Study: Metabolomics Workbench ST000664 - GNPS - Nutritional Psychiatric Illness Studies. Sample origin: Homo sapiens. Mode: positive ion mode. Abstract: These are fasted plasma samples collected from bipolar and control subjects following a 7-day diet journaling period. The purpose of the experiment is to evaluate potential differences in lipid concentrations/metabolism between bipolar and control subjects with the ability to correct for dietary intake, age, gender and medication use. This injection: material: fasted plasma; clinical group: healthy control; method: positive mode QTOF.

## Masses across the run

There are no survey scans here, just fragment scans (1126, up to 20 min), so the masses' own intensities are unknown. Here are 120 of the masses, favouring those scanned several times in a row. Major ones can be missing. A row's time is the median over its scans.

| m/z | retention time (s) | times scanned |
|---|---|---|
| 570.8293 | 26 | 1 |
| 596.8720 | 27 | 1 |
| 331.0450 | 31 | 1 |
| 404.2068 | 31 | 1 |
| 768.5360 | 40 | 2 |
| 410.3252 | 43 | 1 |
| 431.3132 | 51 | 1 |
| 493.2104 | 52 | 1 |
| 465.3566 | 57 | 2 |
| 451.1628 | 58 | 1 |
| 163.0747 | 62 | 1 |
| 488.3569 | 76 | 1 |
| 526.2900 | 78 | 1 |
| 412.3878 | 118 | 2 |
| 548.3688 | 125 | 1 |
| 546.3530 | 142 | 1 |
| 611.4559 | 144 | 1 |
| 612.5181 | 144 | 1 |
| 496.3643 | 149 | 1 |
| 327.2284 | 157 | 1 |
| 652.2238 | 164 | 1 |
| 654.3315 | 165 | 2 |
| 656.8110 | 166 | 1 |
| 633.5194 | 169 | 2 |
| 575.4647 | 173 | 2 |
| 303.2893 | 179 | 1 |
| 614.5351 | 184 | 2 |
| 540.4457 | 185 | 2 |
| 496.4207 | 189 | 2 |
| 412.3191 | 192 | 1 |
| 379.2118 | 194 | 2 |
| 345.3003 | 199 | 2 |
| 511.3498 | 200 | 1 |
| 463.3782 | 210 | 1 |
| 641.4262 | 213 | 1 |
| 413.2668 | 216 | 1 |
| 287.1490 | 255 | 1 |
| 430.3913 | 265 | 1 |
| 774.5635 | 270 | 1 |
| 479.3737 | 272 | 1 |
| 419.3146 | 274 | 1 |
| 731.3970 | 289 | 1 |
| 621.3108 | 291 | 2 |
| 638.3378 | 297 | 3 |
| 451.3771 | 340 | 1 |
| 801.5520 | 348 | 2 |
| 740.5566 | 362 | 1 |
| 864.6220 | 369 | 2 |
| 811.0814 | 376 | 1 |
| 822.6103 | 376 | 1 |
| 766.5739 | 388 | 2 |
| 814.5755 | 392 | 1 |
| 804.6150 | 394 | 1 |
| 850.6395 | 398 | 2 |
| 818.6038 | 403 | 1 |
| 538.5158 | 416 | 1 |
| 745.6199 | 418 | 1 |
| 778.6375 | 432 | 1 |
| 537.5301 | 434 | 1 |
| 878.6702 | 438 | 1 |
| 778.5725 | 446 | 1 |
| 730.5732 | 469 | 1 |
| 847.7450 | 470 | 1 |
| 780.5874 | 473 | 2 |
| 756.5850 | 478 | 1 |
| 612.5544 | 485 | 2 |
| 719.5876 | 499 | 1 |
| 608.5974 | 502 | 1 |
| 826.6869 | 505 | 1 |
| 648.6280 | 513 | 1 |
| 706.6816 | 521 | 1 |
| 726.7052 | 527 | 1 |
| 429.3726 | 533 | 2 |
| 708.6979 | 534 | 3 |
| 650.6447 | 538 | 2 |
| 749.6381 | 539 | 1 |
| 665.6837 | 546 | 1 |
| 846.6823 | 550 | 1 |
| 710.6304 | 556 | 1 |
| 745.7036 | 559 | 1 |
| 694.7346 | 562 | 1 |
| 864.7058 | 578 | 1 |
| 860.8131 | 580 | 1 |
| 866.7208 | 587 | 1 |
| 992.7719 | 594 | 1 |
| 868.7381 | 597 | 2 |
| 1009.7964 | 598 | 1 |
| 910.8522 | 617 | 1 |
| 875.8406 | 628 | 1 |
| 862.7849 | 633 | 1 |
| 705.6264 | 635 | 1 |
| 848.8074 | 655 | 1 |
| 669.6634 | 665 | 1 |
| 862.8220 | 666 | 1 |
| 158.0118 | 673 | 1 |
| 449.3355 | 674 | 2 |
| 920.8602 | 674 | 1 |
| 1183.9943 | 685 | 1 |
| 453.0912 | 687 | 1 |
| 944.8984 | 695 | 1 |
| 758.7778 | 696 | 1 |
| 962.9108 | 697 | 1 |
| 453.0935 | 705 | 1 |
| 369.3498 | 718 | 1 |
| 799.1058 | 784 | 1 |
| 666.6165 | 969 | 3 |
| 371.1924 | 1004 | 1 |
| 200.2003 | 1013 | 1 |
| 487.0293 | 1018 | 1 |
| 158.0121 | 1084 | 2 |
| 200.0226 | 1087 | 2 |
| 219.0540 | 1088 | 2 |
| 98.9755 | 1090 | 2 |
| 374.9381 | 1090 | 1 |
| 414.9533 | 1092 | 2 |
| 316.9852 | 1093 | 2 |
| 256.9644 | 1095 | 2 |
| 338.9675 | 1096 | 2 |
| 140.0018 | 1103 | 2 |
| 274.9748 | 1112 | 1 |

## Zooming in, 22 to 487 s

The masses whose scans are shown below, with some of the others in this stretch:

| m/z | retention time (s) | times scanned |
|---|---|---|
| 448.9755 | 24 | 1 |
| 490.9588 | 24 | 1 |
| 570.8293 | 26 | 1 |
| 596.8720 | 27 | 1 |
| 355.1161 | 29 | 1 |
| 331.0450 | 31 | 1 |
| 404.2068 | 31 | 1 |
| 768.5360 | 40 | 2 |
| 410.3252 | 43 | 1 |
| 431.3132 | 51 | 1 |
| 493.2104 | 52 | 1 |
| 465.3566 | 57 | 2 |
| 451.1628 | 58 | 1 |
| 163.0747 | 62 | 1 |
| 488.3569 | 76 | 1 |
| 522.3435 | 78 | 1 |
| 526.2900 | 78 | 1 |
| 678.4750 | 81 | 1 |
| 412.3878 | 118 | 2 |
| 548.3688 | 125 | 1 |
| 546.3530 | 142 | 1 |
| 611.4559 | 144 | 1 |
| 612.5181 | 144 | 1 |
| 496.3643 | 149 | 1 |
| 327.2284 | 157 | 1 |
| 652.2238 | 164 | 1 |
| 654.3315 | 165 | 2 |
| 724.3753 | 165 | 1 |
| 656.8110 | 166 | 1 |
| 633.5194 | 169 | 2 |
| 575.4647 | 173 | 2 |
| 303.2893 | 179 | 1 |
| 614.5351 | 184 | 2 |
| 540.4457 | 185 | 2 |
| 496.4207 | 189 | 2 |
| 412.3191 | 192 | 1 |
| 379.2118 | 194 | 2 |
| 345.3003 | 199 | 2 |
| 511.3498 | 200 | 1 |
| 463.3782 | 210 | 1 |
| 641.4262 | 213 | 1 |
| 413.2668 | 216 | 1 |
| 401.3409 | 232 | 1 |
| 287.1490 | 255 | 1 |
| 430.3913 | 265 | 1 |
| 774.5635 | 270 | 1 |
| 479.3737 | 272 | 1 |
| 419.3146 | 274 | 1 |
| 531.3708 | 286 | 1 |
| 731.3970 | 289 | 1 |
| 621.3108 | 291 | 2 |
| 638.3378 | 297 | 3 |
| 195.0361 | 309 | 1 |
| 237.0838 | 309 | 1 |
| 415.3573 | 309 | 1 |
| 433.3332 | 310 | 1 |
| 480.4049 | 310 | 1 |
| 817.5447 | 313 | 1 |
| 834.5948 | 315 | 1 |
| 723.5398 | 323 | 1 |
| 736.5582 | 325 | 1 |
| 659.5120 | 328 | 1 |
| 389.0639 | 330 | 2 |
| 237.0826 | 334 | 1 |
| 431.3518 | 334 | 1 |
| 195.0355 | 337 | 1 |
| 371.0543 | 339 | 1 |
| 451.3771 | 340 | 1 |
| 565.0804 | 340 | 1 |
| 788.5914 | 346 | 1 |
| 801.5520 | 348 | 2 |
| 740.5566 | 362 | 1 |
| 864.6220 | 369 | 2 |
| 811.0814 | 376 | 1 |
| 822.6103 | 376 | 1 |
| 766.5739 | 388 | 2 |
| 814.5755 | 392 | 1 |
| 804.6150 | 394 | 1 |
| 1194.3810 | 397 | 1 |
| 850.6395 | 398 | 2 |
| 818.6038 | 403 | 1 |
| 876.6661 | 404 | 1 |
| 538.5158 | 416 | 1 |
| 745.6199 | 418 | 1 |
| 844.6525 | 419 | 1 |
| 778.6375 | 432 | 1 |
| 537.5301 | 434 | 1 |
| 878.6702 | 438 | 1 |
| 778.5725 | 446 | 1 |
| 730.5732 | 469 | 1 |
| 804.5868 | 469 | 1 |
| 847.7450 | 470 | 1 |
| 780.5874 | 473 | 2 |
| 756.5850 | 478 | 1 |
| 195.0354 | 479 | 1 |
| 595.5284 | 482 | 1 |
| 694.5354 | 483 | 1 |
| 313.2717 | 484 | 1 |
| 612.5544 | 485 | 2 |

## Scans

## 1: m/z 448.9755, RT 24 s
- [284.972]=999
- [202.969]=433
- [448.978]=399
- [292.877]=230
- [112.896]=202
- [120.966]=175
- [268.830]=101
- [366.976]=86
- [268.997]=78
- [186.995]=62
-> Likely inorganic or metal-containing ion. Confidence 0.80.

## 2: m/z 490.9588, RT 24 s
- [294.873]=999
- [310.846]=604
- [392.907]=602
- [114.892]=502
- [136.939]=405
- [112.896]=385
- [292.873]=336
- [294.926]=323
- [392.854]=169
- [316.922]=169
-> Likely inorganic or metal-containing ion. Confidence 0.80.

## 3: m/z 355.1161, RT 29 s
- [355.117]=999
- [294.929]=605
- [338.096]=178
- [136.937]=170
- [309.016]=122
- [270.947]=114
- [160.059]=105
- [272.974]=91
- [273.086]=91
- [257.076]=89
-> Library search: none. No formula scored well.

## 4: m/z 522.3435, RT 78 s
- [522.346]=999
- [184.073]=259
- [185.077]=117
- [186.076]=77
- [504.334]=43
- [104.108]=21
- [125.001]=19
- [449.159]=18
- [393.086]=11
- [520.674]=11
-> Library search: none. No formula scored well. Neutral losses: H2O to 504.334. Low-mass fragments fit 104.108 C5H14NO+.

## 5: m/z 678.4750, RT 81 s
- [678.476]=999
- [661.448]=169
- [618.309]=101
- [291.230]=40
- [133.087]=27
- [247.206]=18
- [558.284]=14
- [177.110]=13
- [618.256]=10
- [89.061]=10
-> Best ion formula, uncertain: C35H68NO11+. This scan alone may not settle the call.

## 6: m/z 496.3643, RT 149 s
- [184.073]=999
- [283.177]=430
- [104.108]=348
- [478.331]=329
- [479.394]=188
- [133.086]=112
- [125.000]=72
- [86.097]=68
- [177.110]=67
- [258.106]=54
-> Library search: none. No formula scored well. Low-mass fragments fit 104.108 C5H14NO+, 86.097 C5H12N+.

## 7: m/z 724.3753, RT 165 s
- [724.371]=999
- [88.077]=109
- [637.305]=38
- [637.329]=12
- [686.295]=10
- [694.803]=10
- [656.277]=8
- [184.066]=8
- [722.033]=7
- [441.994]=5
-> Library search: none. Ranked ion formulas (unconfirmed): C33H58NO16+, score 0.18. Low-mass fragments fit 88.077 C4H10NO+.

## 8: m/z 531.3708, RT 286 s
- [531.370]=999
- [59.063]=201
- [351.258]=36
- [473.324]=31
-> Best ion formula, uncertain: C31H52N2O3P+. This ion alone may not settle the call.

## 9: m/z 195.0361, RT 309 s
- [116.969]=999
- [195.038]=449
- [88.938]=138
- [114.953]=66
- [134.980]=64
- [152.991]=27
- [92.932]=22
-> Likely inorganic or metal-containing ion. Confidence 0.80.

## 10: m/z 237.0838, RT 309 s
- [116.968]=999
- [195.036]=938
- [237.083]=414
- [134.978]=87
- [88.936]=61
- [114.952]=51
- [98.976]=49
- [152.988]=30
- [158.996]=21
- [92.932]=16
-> Likely inorganic or metal-containing ion. Confidence 0.93.

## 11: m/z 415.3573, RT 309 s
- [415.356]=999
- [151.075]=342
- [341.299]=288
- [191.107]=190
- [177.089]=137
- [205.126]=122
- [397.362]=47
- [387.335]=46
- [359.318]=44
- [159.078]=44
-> Ion formula C28H47O2+; adduct and structure open. This scan alone may not settle the call.

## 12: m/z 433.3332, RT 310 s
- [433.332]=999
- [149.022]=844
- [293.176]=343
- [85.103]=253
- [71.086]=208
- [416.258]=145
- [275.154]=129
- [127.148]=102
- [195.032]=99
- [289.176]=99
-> Ion formula C27H45O4+; adduct and structure open. This scan alone may not settle the call.

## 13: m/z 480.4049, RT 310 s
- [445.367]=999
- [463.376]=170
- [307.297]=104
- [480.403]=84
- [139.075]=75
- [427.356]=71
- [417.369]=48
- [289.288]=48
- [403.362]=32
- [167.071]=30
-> Ion C29H54NO4+, likely [M+NH4]+ of C29H50O4; structure open. Confidence 0.81.
Annotated peaks: 139.075: C8H11O2+; 289.288: C21H37+; 427.356: C29H47O2+ loss of 2 H2O + NH3; 445.367: C29H49O3+ loss of H2O + NH3; 480.403: C29H54NO4+ (precursor)
Structure candidates for C29H50O4 [M+NH4]+, most likely first: 19% Alpha-Tocospiro A, CC(=O)C1(O)C(C)=C(C)C(=O)C12CCC(C)(CCCC(C)CCCC(C)CCCC(C)C)O2; 12% CC1=C(C)C(=O)C2(CCC(C)(O)CCCC(C)CCCC(C)CCCC(C)C)OC2(C)C1=O; 7% CC(=O)C12OC(C)(CCCC(C)CCCC(C)CCCC(C)C)CCC1(O)C(=O)C(C)=C2C; 62% none of these

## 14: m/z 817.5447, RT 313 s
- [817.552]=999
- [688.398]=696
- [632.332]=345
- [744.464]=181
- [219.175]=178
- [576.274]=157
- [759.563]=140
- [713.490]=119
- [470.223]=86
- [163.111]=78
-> Best ion formula, uncertain: C48H73N4O7+. This scan alone may not settle the call. Confidence 0.66.
Annotated peaks: 163.111: C11H15O+; 219.175: C15H23O+; 470.223: C29H30N2O4+•; 576.274: C32H38N3O7+; 632.332: C36H46N3O7+; 688.398: C40H54N3O7+; 744.464: C44H62N3O7+ loss of C4H11N; 817.552: C48H73N4O7+ (precursor)

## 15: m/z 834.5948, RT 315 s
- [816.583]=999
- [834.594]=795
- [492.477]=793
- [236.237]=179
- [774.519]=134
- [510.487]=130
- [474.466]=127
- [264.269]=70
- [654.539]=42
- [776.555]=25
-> Tentatively the lipid Hex2Cer 32:1;O2 (C44H83NO13, [M+H]+). Confidence 0.57.
Annotated peaks: 236.237: C16H30N+; 264.269: C18H34N+; 474.466: C32H60NO+; 492.477: C32H62NO2+; 510.487: C32H64NO3+; 774.519: C41H74O13+•; 816.583: C44H82NO12+ loss of H2O; 834.594: C44H84NO13+ (precursor)

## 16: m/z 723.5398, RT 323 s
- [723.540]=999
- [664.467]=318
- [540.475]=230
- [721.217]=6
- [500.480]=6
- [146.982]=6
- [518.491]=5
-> Tentatively the lipid SM 34:2;O2 (C39H77N2O6P, [M+Na]+). Confidence 0.55.
Annotated peaks: 540.475: C34H63NNaO2+; 664.467: C36H68NNaO6P+ loss of C3H9N; 723.540: C39H77N2NaO6P+ (precursor)

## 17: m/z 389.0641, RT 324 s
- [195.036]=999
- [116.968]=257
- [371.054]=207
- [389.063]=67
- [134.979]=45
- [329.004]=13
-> Possibly a dimer of the ion at 195.036. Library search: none. No formula scored well. Neutral losses: H2O to 371.054.

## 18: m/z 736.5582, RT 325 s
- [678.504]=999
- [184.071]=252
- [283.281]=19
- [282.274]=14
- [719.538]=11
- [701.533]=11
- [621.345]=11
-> Best ion formula, uncertain: C44H71N7NaO+. This scan alone may not settle the call.

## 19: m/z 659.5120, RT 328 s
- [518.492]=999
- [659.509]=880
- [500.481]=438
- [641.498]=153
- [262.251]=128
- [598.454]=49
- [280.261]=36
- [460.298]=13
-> Tentatively the lipid PE-Cer 34:2;O2 (C36H71N2O6P, [M+H]+). Confidence 0.52.
Annotated peaks: 500.481: C34H62NO+; 518.492: C34H64NO2+; 659.509: C36H72N2O6P+ (precursor)

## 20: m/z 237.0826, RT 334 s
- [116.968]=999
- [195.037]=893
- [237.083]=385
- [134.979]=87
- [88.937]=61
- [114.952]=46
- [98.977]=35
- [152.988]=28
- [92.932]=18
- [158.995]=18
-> Likely inorganic or metal-containing ion. Confidence 0.93.

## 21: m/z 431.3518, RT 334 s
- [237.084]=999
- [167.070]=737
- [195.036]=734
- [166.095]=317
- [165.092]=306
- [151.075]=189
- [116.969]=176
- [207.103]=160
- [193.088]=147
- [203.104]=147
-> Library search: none. No formula scored well. Low-mass fragments fit 165.092 C10H13O2+.

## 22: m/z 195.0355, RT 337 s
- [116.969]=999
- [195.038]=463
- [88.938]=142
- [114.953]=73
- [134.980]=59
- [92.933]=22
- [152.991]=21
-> Likely inorganic or metal-containing ion. Confidence 0.80.

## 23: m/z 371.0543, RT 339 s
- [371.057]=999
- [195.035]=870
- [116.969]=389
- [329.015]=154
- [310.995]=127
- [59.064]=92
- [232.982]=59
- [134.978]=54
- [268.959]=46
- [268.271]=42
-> Likely metal adduct ion. Confidence 0.78.

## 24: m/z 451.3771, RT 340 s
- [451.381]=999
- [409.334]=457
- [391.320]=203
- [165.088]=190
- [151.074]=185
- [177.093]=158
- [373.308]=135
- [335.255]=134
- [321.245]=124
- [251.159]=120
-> Best ion formula, uncertain: C28H51O4+. This scan alone may not settle the call.

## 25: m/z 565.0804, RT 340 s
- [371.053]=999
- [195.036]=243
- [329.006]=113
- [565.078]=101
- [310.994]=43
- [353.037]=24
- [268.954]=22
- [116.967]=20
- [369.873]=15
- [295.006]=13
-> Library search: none. Ranked ion formulas (unconfirmed): C16H27N2O16P2+, score 0.12.

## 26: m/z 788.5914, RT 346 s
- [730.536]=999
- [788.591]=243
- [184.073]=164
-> Best ion formula, uncertain: C42H83N3O8P+. Confidence 0.58.
Annotated peaks: 730.536: C40H77NO8P+ loss of C2H6N2; 788.591: C42H83N3O8P+ (precursor)
Structure candidates for C42H82N3O8P [M+H]+, most likely first: 14% CCCCCCCCCCCCCCCC(=O)OCC(COP(=O)([O-])OCC[N+](C)(C)C)OC(=O)CCCCCCCCCCCCC1(CCCC)N=N1; 5% CCCCCCCCCCCCCCCCCC(=O)OCC(COP(=O)([O-])OCC[N+](C)(C)C)OC(=O)CCCCCCCCCCC1(CCCC)N=N1; 3% CCCCCCCCCCCCCCCCCC(=O)OCC(COP(=O)([O-])OCC[N+](C)(C)C)OC(=O)CCCCC1(CCCCCCCCCC)N=N1; 78% none of these

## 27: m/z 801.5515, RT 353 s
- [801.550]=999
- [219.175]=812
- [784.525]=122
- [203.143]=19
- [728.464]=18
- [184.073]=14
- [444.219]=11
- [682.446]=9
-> Tentatively Irganox 3114, CC(C)(C)c1cc(Cn2c(=O)n(Cc3cc(C(C)(C)C)c(O)c(C(C)(C)C)c3)c(=O)n(Cc3cc(C(C)(C)C)c(O)c(C(C)(C)C)c3)c2=O)cc(C(C)(C)C)c1O (C48H69N3O6, [M+NH4]+). Confidence 0.65. Likely class: Benzene and substituted derivatives.
Annotated peaks: 219.175: C15H23O+; 784.525: C48H70N3O6+ loss of NH3; 801.550: C48H73N4O6+ (precursor)
Structure candidates for C48H69N3O6 [M+NH4]+, most likely first: 65% Irganox 3114, CC(C)(C)c1cc(Cn2c(=O)n(Cc3cc(C(C)(C)C)c(O)c(C(C)(C)C)c3)c(=O)n(Cc3cc(C(C)(C)C)c(O)c(C(C)(C)C)c3)c2=O)cc(C(C)(C)C)c1O; 35% none of these

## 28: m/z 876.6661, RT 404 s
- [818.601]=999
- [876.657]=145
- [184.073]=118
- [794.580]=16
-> Tentatively the lipid PS 42:0 (C48H94NO10P, [M+H]+). Confidence 0.53.
Annotated peaks: 184.073: C5H15NO4P+

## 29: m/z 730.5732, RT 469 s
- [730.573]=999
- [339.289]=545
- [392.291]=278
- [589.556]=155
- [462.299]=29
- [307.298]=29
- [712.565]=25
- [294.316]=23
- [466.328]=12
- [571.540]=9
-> Tentatively the lipid PE O-36:2 (C41H80NO7P, [M+H]+). Confidence 0.55.
Annotated peaks: 294.316: C20H40N+; 307.298: C21H39O+; 339.289: C21H39O3+; 392.291: C20H43NO4P+; 462.299: C23H45NO6P+; 589.556: C39H73O3+; 712.565: C41H79NO6P+ loss of H2O; 730.573: C41H81NO7P+ (precursor)

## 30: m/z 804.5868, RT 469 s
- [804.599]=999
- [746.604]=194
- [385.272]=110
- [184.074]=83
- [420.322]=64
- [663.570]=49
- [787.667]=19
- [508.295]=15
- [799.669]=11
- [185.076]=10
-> Ion formula C47H83NO7P+; adduct and structure open. Confidence 0.99.
Annotated peaks: 184.074: C5H15NO4P+; 420.322: C22H47NO4P+; 804.599: C47H83NO7P+ (precursor)

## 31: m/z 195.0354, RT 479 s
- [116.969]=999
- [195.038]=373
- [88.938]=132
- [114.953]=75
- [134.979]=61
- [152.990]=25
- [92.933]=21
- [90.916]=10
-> Likely inorganic or metal-containing ion. Confidence 0.80.

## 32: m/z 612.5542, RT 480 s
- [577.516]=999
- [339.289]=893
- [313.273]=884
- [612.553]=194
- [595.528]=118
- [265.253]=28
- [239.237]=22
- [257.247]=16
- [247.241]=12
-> DG 16:0_18:1, C37H70O5, [M+NH4]+; diacylglycerol by its class-specific fragments.
Annotated peaks: 313.273: C19H37O3+; 339.289: C21H39O3+; 577.516: C37H69O4+ loss of H2O + NH3; 595.528: C37H71O5+ loss of NH3; 612.553: C37H74NO5+ (precursor)

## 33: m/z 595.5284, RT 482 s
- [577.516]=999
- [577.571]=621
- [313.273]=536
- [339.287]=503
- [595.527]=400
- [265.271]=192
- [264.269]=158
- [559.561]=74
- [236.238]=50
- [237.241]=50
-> Elutes with scan 32, and together they fit one molecule, C37H70O5, as [M+NH4]+ there and [M+H]+ here. So this ion is probably C37H71O5+.

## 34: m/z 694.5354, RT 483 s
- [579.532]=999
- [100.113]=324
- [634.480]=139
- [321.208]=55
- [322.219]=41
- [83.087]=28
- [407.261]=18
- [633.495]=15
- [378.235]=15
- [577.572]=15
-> Ion formula C37H77NO8P+; adduct and structure open.

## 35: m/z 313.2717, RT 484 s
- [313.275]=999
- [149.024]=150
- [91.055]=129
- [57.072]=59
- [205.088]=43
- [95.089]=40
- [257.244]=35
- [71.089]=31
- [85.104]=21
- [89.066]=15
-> Best ion formula, uncertain: C19H37O3+. Possibly formed in the source.

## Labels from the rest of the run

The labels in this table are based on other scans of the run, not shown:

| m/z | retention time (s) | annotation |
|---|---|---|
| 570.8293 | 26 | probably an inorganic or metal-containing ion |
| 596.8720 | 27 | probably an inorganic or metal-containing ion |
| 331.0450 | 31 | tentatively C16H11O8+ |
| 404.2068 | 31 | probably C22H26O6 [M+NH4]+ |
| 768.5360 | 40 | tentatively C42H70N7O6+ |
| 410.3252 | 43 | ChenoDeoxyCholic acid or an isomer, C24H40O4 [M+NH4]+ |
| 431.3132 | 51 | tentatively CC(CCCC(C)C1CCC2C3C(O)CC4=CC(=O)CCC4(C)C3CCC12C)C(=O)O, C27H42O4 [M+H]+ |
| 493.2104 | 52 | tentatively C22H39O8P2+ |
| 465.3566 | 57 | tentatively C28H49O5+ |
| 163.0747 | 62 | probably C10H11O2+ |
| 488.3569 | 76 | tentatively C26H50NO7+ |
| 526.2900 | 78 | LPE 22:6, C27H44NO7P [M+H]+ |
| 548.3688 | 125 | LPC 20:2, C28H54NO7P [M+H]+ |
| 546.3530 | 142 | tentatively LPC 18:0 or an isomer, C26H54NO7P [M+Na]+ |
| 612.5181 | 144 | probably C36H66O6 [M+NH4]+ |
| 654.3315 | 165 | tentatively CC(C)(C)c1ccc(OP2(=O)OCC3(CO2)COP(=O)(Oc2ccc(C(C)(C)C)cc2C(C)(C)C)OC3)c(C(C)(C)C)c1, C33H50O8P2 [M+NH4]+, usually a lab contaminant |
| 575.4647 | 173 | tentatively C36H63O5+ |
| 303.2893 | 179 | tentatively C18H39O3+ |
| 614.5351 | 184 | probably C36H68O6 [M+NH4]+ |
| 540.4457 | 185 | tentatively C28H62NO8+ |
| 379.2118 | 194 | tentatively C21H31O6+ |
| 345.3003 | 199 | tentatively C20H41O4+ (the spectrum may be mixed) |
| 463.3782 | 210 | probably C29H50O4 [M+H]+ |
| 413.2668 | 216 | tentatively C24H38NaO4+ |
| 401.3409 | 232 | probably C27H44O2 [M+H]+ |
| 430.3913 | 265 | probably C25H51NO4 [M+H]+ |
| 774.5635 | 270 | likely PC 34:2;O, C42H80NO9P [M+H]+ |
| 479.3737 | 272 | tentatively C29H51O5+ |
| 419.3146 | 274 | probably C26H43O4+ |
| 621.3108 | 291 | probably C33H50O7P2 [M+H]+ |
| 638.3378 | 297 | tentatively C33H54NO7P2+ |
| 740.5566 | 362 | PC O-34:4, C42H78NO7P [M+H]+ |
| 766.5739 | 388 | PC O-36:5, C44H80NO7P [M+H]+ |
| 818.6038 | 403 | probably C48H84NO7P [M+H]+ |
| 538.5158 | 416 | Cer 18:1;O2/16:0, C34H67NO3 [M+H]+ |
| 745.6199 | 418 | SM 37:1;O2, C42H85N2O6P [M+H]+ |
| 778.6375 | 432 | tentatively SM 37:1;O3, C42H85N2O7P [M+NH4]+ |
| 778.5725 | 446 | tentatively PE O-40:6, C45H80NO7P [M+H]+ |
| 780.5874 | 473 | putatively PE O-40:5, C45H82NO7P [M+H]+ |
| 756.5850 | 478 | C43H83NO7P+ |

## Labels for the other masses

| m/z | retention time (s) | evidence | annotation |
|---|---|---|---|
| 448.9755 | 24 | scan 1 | probably an inorganic or metal-containing ion |
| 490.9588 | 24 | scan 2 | probably an inorganic or metal-containing ion |
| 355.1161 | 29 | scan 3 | unknown |
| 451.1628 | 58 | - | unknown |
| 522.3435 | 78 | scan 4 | unknown |
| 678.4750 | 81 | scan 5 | tentatively C35H68NO11+ |
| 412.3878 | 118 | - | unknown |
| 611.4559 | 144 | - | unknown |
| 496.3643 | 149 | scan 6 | unknown |
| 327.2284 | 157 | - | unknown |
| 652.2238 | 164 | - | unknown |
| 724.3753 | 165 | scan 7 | unknown |
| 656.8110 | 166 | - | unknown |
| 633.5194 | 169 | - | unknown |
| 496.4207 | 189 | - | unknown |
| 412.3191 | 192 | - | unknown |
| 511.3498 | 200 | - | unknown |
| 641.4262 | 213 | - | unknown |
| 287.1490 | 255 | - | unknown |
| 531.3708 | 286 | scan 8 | tentatively C31H52N2O3P+ |
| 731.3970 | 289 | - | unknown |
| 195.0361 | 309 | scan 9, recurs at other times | probably an inorganic or metal-containing ion (perhaps background, or a peak's tail) |
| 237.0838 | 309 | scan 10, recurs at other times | probably an inorganic or metal-containing ion (perhaps background, or a peak's tail) |
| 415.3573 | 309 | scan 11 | probably C28H47O2+ |
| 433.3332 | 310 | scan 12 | probably C27H45O4+ |
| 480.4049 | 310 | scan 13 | probably C29H50O4 [M+NH4]+ |
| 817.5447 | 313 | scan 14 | tentatively C48H73N4O7+ |
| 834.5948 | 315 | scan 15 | tentatively Hex2Cer 32:1;O2, C44H83NO13 [M+H]+ |
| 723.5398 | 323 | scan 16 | tentatively SM 34:2;O2, C39H77N2O6P [M+Na]+ |
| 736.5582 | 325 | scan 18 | tentatively C44H71N7NaO+ |
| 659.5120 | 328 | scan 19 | tentatively PE-Cer 34:2;O2, C36H71N2O6P [M+H]+ |
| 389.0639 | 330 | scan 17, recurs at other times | unknown (perhaps background, or a peak's tail) |
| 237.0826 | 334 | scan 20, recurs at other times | probably an inorganic or metal-containing ion (perhaps background, or a peak's tail) |
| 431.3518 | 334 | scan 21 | unknown |
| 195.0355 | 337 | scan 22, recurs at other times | probably an inorganic or metal-containing ion (perhaps background, or a peak's tail) |
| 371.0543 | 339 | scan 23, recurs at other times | probably a metal adduct ion (perhaps background, or a peak's tail) |
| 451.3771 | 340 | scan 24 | tentatively C28H51O4+ |
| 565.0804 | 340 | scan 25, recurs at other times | unknown (perhaps background, or a peak's tail) |
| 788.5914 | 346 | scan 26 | tentatively C42H83N3O8P+ |
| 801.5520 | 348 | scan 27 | tentatively Irganox 3114, C48H69N3O6 [M+NH4]+, usually a lab contaminant |
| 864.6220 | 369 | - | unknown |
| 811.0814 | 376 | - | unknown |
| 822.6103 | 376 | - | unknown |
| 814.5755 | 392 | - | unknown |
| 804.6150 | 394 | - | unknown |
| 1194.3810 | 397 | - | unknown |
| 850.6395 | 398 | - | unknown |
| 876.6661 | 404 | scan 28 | tentatively PS 42:0, C48H94NO10P [M+H]+ |
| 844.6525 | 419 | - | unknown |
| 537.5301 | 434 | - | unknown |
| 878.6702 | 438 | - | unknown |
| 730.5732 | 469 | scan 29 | tentatively PE O-36:2, C41H80NO7P [M+H]+ |
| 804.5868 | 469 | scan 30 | C47H83NO7P+ |
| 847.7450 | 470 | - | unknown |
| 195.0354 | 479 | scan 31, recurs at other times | probably an inorganic or metal-containing ion (perhaps background, or a peak's tail) |
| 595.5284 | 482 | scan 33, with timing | probably [M+H]+ of the molecule that gives 612.5544 (DG 16:0_18:1) |
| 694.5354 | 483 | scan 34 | probably C37H77NO8P+ |
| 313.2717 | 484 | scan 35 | tentatively C19H37O3+ |
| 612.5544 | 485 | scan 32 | DG 16:0_18:1, C37H70O5 [M+NH4]+ |

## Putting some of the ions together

- At 485 s, 2 masses probably come from one molecule, DG 16:0_18:1 (C37H70O5): 612.5544 [M+NH4]+ and 595.5284 [M+H]+.